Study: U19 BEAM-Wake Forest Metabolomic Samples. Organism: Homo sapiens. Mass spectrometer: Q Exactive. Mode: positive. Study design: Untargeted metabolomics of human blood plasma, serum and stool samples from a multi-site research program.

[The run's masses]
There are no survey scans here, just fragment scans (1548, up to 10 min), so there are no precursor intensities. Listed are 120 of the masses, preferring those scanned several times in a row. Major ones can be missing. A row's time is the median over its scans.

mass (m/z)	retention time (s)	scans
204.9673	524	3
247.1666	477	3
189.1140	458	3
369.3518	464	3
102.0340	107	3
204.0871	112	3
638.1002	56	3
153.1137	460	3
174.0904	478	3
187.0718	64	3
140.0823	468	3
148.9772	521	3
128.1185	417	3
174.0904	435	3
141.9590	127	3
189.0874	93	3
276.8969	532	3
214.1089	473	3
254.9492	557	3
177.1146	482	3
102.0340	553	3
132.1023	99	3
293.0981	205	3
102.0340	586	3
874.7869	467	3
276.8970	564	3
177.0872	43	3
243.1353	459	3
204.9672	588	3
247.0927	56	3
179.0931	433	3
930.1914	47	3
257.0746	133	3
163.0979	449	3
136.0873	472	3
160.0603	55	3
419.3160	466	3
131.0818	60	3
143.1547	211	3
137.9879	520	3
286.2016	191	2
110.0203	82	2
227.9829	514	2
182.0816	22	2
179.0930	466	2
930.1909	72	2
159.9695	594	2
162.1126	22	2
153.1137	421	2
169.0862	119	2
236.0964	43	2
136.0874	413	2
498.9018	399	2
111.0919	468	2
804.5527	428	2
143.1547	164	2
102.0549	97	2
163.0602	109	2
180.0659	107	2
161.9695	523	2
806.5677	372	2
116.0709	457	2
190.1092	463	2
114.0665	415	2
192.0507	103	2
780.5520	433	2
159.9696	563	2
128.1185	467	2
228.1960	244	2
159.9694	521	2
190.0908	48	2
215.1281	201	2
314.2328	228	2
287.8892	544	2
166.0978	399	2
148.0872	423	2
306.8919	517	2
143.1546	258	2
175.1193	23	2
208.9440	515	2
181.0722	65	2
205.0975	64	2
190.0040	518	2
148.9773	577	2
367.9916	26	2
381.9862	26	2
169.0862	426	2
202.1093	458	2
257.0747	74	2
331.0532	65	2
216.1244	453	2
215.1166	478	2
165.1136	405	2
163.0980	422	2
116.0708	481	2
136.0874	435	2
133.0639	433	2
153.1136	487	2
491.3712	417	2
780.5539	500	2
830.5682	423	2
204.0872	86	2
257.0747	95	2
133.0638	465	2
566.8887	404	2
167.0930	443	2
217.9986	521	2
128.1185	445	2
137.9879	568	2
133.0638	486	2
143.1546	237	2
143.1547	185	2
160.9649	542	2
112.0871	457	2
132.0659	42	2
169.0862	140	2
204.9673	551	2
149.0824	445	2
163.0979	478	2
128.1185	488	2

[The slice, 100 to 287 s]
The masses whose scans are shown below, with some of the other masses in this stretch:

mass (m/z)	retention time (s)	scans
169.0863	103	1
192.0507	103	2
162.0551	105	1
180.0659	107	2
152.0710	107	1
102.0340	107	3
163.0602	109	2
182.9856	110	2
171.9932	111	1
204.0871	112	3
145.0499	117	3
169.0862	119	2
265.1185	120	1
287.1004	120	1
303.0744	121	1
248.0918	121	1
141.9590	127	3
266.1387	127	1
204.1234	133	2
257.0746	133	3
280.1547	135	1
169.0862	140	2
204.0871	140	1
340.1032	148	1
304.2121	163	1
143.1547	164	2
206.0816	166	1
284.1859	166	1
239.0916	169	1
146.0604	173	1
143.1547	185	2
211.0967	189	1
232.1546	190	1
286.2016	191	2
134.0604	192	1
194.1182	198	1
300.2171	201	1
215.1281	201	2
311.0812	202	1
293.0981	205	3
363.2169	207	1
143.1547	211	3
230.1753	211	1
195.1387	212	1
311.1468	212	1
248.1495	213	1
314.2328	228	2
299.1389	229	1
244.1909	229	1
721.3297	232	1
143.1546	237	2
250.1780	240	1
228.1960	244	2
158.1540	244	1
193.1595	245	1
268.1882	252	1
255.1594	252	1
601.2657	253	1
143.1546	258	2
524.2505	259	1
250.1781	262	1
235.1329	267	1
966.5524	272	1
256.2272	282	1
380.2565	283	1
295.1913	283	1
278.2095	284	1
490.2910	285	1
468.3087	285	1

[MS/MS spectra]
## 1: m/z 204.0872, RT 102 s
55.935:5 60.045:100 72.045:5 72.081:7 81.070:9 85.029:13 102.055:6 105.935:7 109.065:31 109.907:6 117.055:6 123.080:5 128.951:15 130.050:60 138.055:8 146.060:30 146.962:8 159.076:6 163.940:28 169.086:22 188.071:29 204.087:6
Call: The ion is C8H14NO5+. A better scan would help confirm this.
Peak assignments:
m/z 204.087 precursor
m/z 138.055 C7H8NO2+
m/z 130.050 C5H8NO3+ (C3H6O2 lost)
m/z 117.055 C5H9O3+ (C3H5NO2 lost)
m/z 109.065 C7H9O+ (CH5NO4 lost)
m/z 102.055 C4H8NO2+
m/z 85.029 C4H5O2+
m/z 81.070 C6H9+
m/z 72.081 C4H10N+
m/z 72.045 C3H6NO+
m/z 60.045 C2H6NO+
Possible structures (probability):
CC1=NC2C(O1)OC(CO)C(O)C2O as [M+H]+ 5%
N-Acetyl-glucopyranosylamine, CC(=O)NC1OC(CO)C(O)C(O)C1O as [M+H-H2O]+ 5%
N-acetylglucosamine, CC(=O)NC1C(O)OC(CO)C(O)C1O as [M+H-H2O]+ 3%
none of these 87%

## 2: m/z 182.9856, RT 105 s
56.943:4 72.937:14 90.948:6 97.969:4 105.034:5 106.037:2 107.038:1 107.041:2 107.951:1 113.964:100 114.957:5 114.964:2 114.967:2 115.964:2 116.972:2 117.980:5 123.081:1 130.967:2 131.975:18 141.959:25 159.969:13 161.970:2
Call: Likely inorganic or metal-containing ion.

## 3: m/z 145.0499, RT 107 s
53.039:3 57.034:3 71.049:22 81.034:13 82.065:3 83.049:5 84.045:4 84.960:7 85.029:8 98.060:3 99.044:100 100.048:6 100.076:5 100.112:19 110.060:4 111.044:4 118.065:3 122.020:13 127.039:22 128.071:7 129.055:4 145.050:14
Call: The ion is C6H9O4+.
Peak assignments:
m/z 145.050 precursor
m/z 127.039 C6H7O3+ (H2O lost)
m/z 99.044 C5H7O2+ (CH2O2 lost)
m/z 85.029 C4H5O2+ (C2H4O2 lost)
m/z 83.049 C5H7O+ (CH2O3 lost)
m/z 81.034 C5H5O+ (CH2O2 + H2O lost)
m/z 71.049 C4H7O+ (C2H2O3 lost)

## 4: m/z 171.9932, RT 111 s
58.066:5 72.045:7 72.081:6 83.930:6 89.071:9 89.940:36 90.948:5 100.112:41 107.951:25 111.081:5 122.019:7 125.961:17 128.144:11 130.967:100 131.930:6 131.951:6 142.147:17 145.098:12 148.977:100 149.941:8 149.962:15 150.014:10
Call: Likely inorganic or metal-containing ion.

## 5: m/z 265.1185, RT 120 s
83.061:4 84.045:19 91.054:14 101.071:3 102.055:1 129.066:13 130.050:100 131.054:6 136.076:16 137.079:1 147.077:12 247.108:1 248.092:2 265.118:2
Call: [M+H]+ of Phenylacetylglutamine (C13H16N2O4); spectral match. NC(=O)CCC(NC(=O)Cc1ccccc1)C(=O)O. Compound class: Organic acids and derivatives > Carboxylic acids and derivatives.
Peak assignments:
m/z 265.118 precursor
m/z 248.092 C13H14NO4+ (NH3 lost)
m/z 247.108 C13H15N2O3+ (H2O lost)
m/z 147.077 C5H11N2O3+
m/z 136.076 C8H10NO+
m/z 130.050 C5H8NO3+
m/z 129.066 C5H9N2O2+
m/z 102.055 C4H8NO2+
m/z 101.071 C4H9N2O+
m/z 91.054 C7H7+ benzyl/tropylium
m/z 84.045 C4H6NO+
m/z 83.061 C4H7N2+

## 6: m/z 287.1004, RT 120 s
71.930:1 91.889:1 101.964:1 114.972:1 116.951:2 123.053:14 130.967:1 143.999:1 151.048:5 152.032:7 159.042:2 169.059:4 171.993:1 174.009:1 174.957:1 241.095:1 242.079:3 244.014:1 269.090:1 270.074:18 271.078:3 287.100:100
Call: Appears at about the same time as scan 5, and together they fit one molecule, C13H16N2O4, as [M+H]+ there and [M+Na]+ here. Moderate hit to Phenylacetylglutamine, c1cccc(CC(=O)NC(CCC(N)=O)C(=O)O)c1; C13H16N2O4 as [M+Na]+. The formula is firmer than the structure. Class: Carboxylic acids and derivatives.
Peak assignments:
m/z 287.100 precursor
m/z 270.074 C13H13NNaO4+ (NH3 lost)
m/z 169.059 C5H10N2NaO3+
m/z 152.032 C5H7NNaO3+
m/z 151.048 C5H8N2NaO2+
m/z 123.053 C4H8N2NaO+

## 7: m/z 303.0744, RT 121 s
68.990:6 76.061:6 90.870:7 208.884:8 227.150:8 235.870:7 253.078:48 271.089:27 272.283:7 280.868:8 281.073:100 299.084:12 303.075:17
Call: Comes out with scan 5, and the two masses fit one molecule, C13H16N2O4, as [M+H]+ there and [M+K]+ here. That would make the ion C13H16KN2O4+.

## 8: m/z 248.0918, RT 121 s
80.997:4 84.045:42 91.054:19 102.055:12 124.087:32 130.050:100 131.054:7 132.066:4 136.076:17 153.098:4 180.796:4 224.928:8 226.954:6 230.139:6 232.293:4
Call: The ion is C13H14NO4+. Class: Carboxylic acids and derivatives.
Peak assignments:
m/z 136.076 C8H10NO+
m/z 132.066 C5H10NO3+
m/z 130.050 C5H8NO3+
m/z 102.055 C4H8NO2+
m/z 91.054 C7H7+
m/z 84.045 C4H6NO+

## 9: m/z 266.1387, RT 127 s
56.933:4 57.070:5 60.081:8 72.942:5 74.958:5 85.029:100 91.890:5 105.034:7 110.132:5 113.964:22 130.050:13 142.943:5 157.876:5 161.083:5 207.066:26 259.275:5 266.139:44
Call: The ion is C14H20NO4+.
Peak assignments:
m/z 266.139 precursor
m/z 207.066 C11H11O4+ (C3H9N lost)
m/z 130.050 C5H8NO3+
m/z 105.034 C7H5O+
m/z 85.029 C4H5O2+
m/z 60.081 C3H10N+
m/z 57.070 C4H9+

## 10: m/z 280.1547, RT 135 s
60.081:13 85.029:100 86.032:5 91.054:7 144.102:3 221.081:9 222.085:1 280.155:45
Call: Putatively Phenylacetyl-carnitine (C15H22NO4, [M]+): C[N+](C)(C)CC(CC(=O)O)OC(=O)Cc1ccccc1.
Peak assignments:
m/z 280.155 precursor
m/z 221.081 C12H13O4+ (C3H9N lost)
m/z 144.102 C7H14NO2+
m/z 91.054 C7H7+ benzyl/tropylium
m/z 85.029 C4H5O2+ acylcarnitine marker
m/z 60.081 C3H10N+ protonated trimethylamine

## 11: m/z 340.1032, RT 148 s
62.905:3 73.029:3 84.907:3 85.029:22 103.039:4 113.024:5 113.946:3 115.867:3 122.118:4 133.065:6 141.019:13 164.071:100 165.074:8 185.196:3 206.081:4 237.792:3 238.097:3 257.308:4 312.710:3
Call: Likely formula C15H17NO8 ([M+H]+, ion C15H18NO8+).
Peak assignments:
m/z 164.071 C9H10NO2+
m/z 141.019 C6H5O4+
m/z 133.065 C9H9O+
m/z 113.024 C5H5O3+
m/z 85.029 C4H5O2+
Possible structures for C15H17NO8 [M+H]+ (probability):
O=C1CCc2cc(OC3OC(C(=O)O)C(O)C(O)C3O)ccc2N1 29%
C=CC(=O)Nc1ccc(OC2OC(C(=O)O)C(O)C(O)C2O)cc1 4%
5-Hydroxy-6-methoxyindole glucuronide, COc1cc2[nH]ccc2cc1OC1OC(C(=O)O)C(O)C(O)C1O 4%
none of these 63%

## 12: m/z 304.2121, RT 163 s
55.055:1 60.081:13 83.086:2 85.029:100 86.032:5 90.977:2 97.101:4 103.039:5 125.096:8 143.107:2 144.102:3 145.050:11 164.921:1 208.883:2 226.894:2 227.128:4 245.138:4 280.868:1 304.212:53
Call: Fragments are those of a acylcarnitine. Mass fits CAR 8:0;O, C15H29NO5, as [M+H]+.
Peak assignments:
m/z 304.212 precursor
m/z 245.138 C12H21O5+ (C3H9N lost)
m/z 145.050 C6H9O4+
m/z 125.096 C8H13O+
m/z 103.039 C4H7O3+
m/z 85.029 C4H5O2+
m/z 60.081 C3H10N+

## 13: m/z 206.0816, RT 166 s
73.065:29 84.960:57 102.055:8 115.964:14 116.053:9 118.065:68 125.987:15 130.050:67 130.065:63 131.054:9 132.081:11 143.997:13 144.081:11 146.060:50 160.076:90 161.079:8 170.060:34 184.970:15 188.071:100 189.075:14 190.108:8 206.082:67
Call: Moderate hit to Indolelactic acid, O=C(O)C(O)Cc1c[nH]c2ccccc12; C11H11NO3 as [M+H]+. The formula is firmer than the structure.
Peak assignments:
m/z 206.082 precursor
m/z 188.071 C11H10NO2+ (H2O lost)
m/z 170.060 C11H8NO+ (2 H2O lost)
m/z 160.076 C10H10NO+ (CH2O2 lost)
m/z 146.060 C9H8NO+ (C2H4O2 lost)
m/z 144.081 C10H10N+ (CH2O3 lost)
m/z 132.081 C9H10N+ (C2H2O3 lost)
m/z 130.065 C9H8N+ (C2H4O3 lost)
m/z 118.065 C8H8N+ (C3H4O3 lost)

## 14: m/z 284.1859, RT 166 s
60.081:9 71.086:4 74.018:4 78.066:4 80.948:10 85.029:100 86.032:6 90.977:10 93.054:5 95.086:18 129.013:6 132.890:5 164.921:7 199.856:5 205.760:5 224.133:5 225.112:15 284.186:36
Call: Lipid: CAR 8:2 (C15H25NO4, [M+H]+).
Peak assignments:
m/z 284.186 precursor
m/z 225.112 C12H17O4+ (C3H9N lost)
m/z 95.086 C7H11+
m/z 93.054 C3H9O3+
m/z 85.029 C4H5O2+
m/z 71.086 C5H11+
m/z 60.081 C3H10N+

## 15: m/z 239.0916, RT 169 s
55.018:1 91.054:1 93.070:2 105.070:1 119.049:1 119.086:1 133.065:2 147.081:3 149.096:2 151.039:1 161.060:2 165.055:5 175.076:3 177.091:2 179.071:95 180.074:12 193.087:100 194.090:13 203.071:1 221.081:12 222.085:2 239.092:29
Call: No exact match. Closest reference: 3-hydroxy-4,6-nonadienoic acid, CCC=CC=CC(O)CC(=O)O ([M+H-H2O]+ 153.0910), shifted by +86.0004 (+C3H2O3). 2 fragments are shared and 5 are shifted. That gives C12H15O5+. The link is tentative.
Peak assignments:
m/z 239.092 precursor
m/z 221.081 C12H13O4+ (H2O lost)
m/z 203.071 C12H11O3+ (2 H2O lost)
m/z 193.087 C11H13O3+ (CH2O2 lost)
m/z 179.071 C10H11O3+ (C2H4O2 lost)
m/z 165.055 C9H9O3+ (C3H6O2 lost)
m/z 151.039 C8H7O3+ (C4H8O2 lost)
m/z 105.070 C8H9+
m/z 93.070 C7H9+
m/z 91.054 C7H7+
m/z 55.018 C3H3O+

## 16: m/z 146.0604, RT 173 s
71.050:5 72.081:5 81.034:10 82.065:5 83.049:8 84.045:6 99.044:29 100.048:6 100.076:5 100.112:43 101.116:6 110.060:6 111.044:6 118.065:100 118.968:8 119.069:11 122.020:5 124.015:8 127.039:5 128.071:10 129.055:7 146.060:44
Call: The ion is C9H8NO+. Class: Indoles and derivatives.
Peak assignments:
m/z 146.060 precursor
m/z 118.065 C8H8N+ (CO lost)
m/z 81.034 C5H5O+ (C4H3N lost)

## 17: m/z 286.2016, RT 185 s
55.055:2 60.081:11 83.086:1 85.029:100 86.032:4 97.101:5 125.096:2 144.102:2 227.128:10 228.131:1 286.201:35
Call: The ion is C15H28NO4+. Class: Fatty Acyls.
Peak assignments:
m/z 286.201 precursor
m/z 227.128 C12H19O4+ (C3H9N lost)
m/z 97.101 C7H13+
m/z 85.029 C4H5O2+
m/z 60.081 C3H10N+

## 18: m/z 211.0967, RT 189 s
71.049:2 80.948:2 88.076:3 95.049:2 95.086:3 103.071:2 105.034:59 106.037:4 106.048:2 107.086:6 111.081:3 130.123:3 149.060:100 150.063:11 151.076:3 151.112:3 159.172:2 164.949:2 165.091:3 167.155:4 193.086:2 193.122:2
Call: Likely formula C11H14O4 ([M+H]+, ion C11H15O4+). Class: Benzene and substituted derivatives.
Peak assignments:
m/z 149.060 C9H9O2+ (C2H6O2 lost)
m/z 107.086 C8H11+
m/z 105.034 C7H5O+
Possible structures for C11H14O4 [M+H]+ (probability):
2-(2-Hydroxyethoxy)ethyl benzoate, O=C(OCCOCCO)c1ccccc1 59%
none of these 41%

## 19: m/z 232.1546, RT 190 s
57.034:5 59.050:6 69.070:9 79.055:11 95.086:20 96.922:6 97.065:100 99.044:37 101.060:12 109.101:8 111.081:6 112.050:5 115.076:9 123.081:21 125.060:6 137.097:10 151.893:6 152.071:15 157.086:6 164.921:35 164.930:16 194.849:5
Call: Likely formula C11H18O4 ([M+NH4]+, ion C11H22NO4+).
Peak assignments:
m/z 157.086 C8H13O3+ (C3H9NO lost)
m/z 152.071 C8H10NO2+
m/z 137.097 C9H13O+
m/z 125.060 C7H9O2+
m/z 123.081 C8H11O+
m/z 115.076 C6H11O2+
m/z 111.081 C7H11O+
m/z 109.101 C8H13+
m/z 101.060 C5H9O2+
m/z 99.044 C5H7O2+
m/z 97.065 C6H9O+
m/z 95.086 C7H11+
m/z 79.055 C6H7+
m/z 69.070 C5H9+
m/z 59.050 C3H7O+
m/z 57.034 C3H5O+

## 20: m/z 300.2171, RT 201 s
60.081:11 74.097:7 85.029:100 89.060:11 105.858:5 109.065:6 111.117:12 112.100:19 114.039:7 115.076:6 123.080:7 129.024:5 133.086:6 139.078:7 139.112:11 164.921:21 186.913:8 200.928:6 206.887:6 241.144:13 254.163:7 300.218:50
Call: [M+H]+ of CAR 9:1, C16H29NO4 (rule-based lipid annotation). Double-bond position and branching are not determined.
Peak assignments:
m/z 300.218 precursor
m/z 241.144 C13H21O4+ (C3H9N lost)
m/z 139.112 C9H15O+
m/z 123.080 C8H11O+
m/z 115.076 C6H11O2+
m/z 111.117 C8H15+
m/z 109.065 C7H9O+
m/z 85.029 C4H5O2+
m/z 74.097 C4H12N+
m/z 60.081 C3H10N+

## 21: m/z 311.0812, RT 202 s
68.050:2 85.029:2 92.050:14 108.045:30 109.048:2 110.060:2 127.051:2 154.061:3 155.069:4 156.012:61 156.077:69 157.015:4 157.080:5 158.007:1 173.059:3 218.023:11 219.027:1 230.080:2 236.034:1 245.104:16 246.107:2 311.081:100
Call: Sulfadimethoxine, C12H14N4O4S, [M+H]+, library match (level 2). SMILES COc1cc(NS(=O)(=O)c2ccc(N)cc2)nc(OC)n1 Could also be Sulfadoxine (COc1ncnc(NS(=O)(=O)c2ccc(N)cc2)c1OC). Belongs to Benzene and substituted derivatives.
Peak assignments:
m/z 311.081 precursor
m/z 245.104 C12H13N4O2+ (H2O2S lost)
m/z 218.023 C6H8N3O4S+ (C6H7N lost)
m/z 156.077 C6H10N3O2+
m/z 156.012 C6H6NO2S+
m/z 154.061 C6H8N3O2+
m/z 127.051 C5H7N2O2+
m/z 110.060 C6H8NO+
m/z 108.045 C6H6NO+
m/z 92.050 C6H6N+

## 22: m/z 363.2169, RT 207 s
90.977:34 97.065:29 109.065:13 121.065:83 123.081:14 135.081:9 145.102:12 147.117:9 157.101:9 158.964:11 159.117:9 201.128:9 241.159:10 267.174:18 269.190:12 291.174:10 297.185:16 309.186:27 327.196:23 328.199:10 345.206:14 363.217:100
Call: Neutral formula C21H30O5 ([M+H]+); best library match Hydrocortisone, SMILES CC12CCC(=O)C=C1CCC1C2C(O)CC2(C)C1CCC2(O)C(=O)CO. Compound class: Steroids and steroid derivatives.
Peak assignments:
m/z 363.217 precursor
m/z 345.206 C21H29O4+ (H2O lost)
m/z 327.196 C21H27O3+ (2 H2O lost)
m/z 309.186 C21H25O2+ (3 H2O lost)
m/z 297.185 C20H25O2+
m/z 291.174 C21H23O+
m/z 269.190 C19H25O+ (C2H6O4 lost)
m/z 267.174 C19H23O+
m/z 241.159 C17H21O+
m/z 201.128 C14H17O+
m/z 159.117 C12H15+
m/z 157.101 C12H13+
m/z 147.117 C11H15+
m/z 145.102 C11H13+
m/z 135.081 C9H11O+
m/z 123.081 C8H11O+
m/z 121.065 C8H9O+
m/z 109.065 C7H9O+
m/z 97.065 C6H9O+

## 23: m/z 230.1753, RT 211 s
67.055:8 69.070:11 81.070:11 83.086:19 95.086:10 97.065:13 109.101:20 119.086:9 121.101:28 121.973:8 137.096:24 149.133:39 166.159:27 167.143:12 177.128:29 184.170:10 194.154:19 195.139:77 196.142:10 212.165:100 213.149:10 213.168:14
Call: The ion is C12H24NO3+.
Peak assignments:
m/z 213.149 C12H21O3+ (NH3 lost)
m/z 212.165 C12H22NO2+ (H2O lost)
m/z 195.139 C12H19O2+ (H2O + NH3 lost)
m/z 194.154 C12H20NO+ (2 H2O lost)
m/z 184.170 C11H22NO+ (CH2O2 lost)
m/z 177.128 C12H17O+ (2 H2O + NH3 lost)
m/z 167.143 C11H19O+ (CH5NO2 lost)
m/z 166.159 C11H20N+ (CH2O2 + H2O lost)
m/z 149.133 C11H17+
m/z 137.096 C9H13O+
m/z 121.101 C9H13+
m/z 119.086 C9H11+
m/z 109.101 C8H13+
m/z 97.065 C6H9O+
m/z 95.086 C7H11+
m/z 83.086 C6H11+
m/z 81.070 C6H9+
m/z 69.070 C5H9+
m/z 67.055 C5H7+

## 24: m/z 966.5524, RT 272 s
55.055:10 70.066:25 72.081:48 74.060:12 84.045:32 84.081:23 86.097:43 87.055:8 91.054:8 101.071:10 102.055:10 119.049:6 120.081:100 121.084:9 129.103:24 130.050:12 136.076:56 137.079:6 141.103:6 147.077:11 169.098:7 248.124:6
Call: By mass alone: 169.098 C8H13N2O2+, 147.077 C5H11N2O3+, 141.103 C7H13N2O+, 136.076 C8H10NO+, 130.050 C5H8NO3+, 129.103 C6H13N2O+, 120.081 C8H10N+, 102.055 C4H8NO2+, 101.071 C4H9N2O+, 91.054 C7H7+, 87.055 C3H7N2O+, 86.097 C5H12N+, 84.081 C5H10N+, 84.045 C4H6NO+, 74.060 C3H8NO+, 72.081 C4H10N+, 70.066 C4H8N+, 55.055 C4H7+. Commonly read as 136.076 (tyrosine immonium), 120.081 (phenylalanine immonium), 86.097 (leucine or isoleucine immonium), though other structures fit.

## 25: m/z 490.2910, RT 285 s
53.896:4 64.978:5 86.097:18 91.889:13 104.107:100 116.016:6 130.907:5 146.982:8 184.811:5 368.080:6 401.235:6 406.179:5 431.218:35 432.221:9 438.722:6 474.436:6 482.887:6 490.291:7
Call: Likely the lipid LPC 14:0 (C22H46NO7P, [M+Na]+). Another ion of the same compound would help confirm this.
Peak assignments:
m/z 490.291 precursor
m/z 431.218 C19H37NaO7P+ (C3H9N lost)
m/z 146.982 C2H5NaO4P+
m/z 104.107 C5H14NO+
m/z 86.097 C5H12N+

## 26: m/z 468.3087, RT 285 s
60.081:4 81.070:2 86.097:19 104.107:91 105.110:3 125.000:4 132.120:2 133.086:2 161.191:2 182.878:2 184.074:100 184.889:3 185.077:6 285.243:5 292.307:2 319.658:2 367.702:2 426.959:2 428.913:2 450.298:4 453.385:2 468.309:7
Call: Elutes with scan 25, and the two masses fit one molecule, C22H46NO7P, as [M+Na]+ there and [M+H]+ here. lysophosphatidylcholine; LPC 14:0; C22H46NO7P; [M+H]+.
Peak assignments:
m/z 468.309 precursor
m/z 285.243 C17H33O3+
m/z 184.074 C5H15NO4P+
m/z 104.107 C5H14NO+
m/z 86.097 C5H12N+

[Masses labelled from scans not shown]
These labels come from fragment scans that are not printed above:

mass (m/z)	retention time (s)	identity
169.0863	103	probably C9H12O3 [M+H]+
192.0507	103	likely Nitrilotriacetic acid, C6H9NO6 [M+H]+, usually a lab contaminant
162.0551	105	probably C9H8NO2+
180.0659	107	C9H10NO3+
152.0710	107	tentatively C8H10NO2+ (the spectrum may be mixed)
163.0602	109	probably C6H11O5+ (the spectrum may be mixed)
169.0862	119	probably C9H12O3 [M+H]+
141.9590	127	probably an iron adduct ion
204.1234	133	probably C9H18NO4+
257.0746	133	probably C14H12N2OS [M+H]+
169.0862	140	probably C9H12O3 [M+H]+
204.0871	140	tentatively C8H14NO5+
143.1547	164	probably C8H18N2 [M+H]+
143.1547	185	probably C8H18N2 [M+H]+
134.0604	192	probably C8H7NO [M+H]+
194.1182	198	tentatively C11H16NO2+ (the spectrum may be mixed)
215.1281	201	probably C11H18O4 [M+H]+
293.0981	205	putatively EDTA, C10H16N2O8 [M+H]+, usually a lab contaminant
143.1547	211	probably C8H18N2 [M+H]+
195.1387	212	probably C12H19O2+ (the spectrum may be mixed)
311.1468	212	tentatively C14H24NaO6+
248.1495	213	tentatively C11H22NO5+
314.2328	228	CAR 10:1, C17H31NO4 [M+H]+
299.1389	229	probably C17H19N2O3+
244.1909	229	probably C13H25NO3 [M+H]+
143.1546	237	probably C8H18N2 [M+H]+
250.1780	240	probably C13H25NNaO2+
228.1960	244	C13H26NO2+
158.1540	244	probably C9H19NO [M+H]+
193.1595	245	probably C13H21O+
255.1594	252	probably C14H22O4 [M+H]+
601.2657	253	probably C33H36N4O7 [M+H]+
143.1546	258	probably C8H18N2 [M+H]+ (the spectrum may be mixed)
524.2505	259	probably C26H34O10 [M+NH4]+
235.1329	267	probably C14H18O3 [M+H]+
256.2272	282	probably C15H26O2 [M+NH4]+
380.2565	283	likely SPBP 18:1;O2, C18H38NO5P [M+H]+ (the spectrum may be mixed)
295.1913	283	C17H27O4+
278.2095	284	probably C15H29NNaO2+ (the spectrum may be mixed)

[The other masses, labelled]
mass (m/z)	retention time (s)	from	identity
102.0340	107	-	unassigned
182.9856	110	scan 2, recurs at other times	probably an inorganic or metal-containing ion (perhaps background, or a peak's tail)
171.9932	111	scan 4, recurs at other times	probably an inorganic or metal-containing ion (perhaps background, or a peak's tail)
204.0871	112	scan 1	probably C8H14NO5+
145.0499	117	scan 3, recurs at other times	C6H9O4+ (perhaps background, or a peak's tail)
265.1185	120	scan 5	putatively Phenylacetylglutamine, C13H16N2O4 [M+H]+
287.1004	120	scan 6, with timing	probably [M+Na]+ of the molecule that gives 265.1185 (putatively Phenylacetylglutamine)
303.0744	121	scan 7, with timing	probably [M+K]+ of the molecule that gives 265.1185 (putatively Phenylacetylglutamine)
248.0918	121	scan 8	C13H14NO4+
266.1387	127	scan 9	C14H20NO4+
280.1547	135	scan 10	putatively Phenylacetyl-carnitine, C15H22NO4 [M]+
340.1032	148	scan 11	probably C15H17NO8 [M+H]+
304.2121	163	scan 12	CAR 8:0;O, C15H29NO5 [M+H]+
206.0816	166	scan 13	tentatively Indolelactic acid or an isomer, C11H11NO3 [M+H]+
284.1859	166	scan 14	CAR 8:2, C15H25NO4 [M+H]+
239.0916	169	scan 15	C12H15O5+
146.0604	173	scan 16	C9H8NO+
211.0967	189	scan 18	probably C11H14O4 [M+H]+
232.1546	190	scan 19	probably C11H18O4 [M+NH4]+
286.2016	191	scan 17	C15H28NO4+
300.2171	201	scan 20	CAR 9:1, C16H29NO4 [M+H]+
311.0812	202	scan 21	putatively Sulfadimethoxine or an isomer, C12H14N4O4S [M+H]+, often an added standard
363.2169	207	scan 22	putatively Hydrocortisone, C21H30O5 [M+H]+
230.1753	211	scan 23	C12H24NO3+
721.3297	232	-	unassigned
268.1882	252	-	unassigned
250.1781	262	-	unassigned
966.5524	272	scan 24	unassigned
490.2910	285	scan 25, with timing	probably [M+Na]+ of the molecule that gives 468.3087 (LPC 14:0)
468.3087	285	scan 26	LPC 14:0, C22H46NO7P [M+H]+

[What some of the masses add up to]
- At 120 s, 3 masses probably come from one molecule, putatively Phenylacetylglutamine (C13H16N2O4): 265.1185 [M+H]+, 287.1004 [M+Na]+ and 303.0744 [M+K]+.
- At 285 s, 2 masses probably come from one molecule, LPC 14:0 (C22H46NO7P): 468.3087 [M+H]+ and 490.2910 [M+Na]+.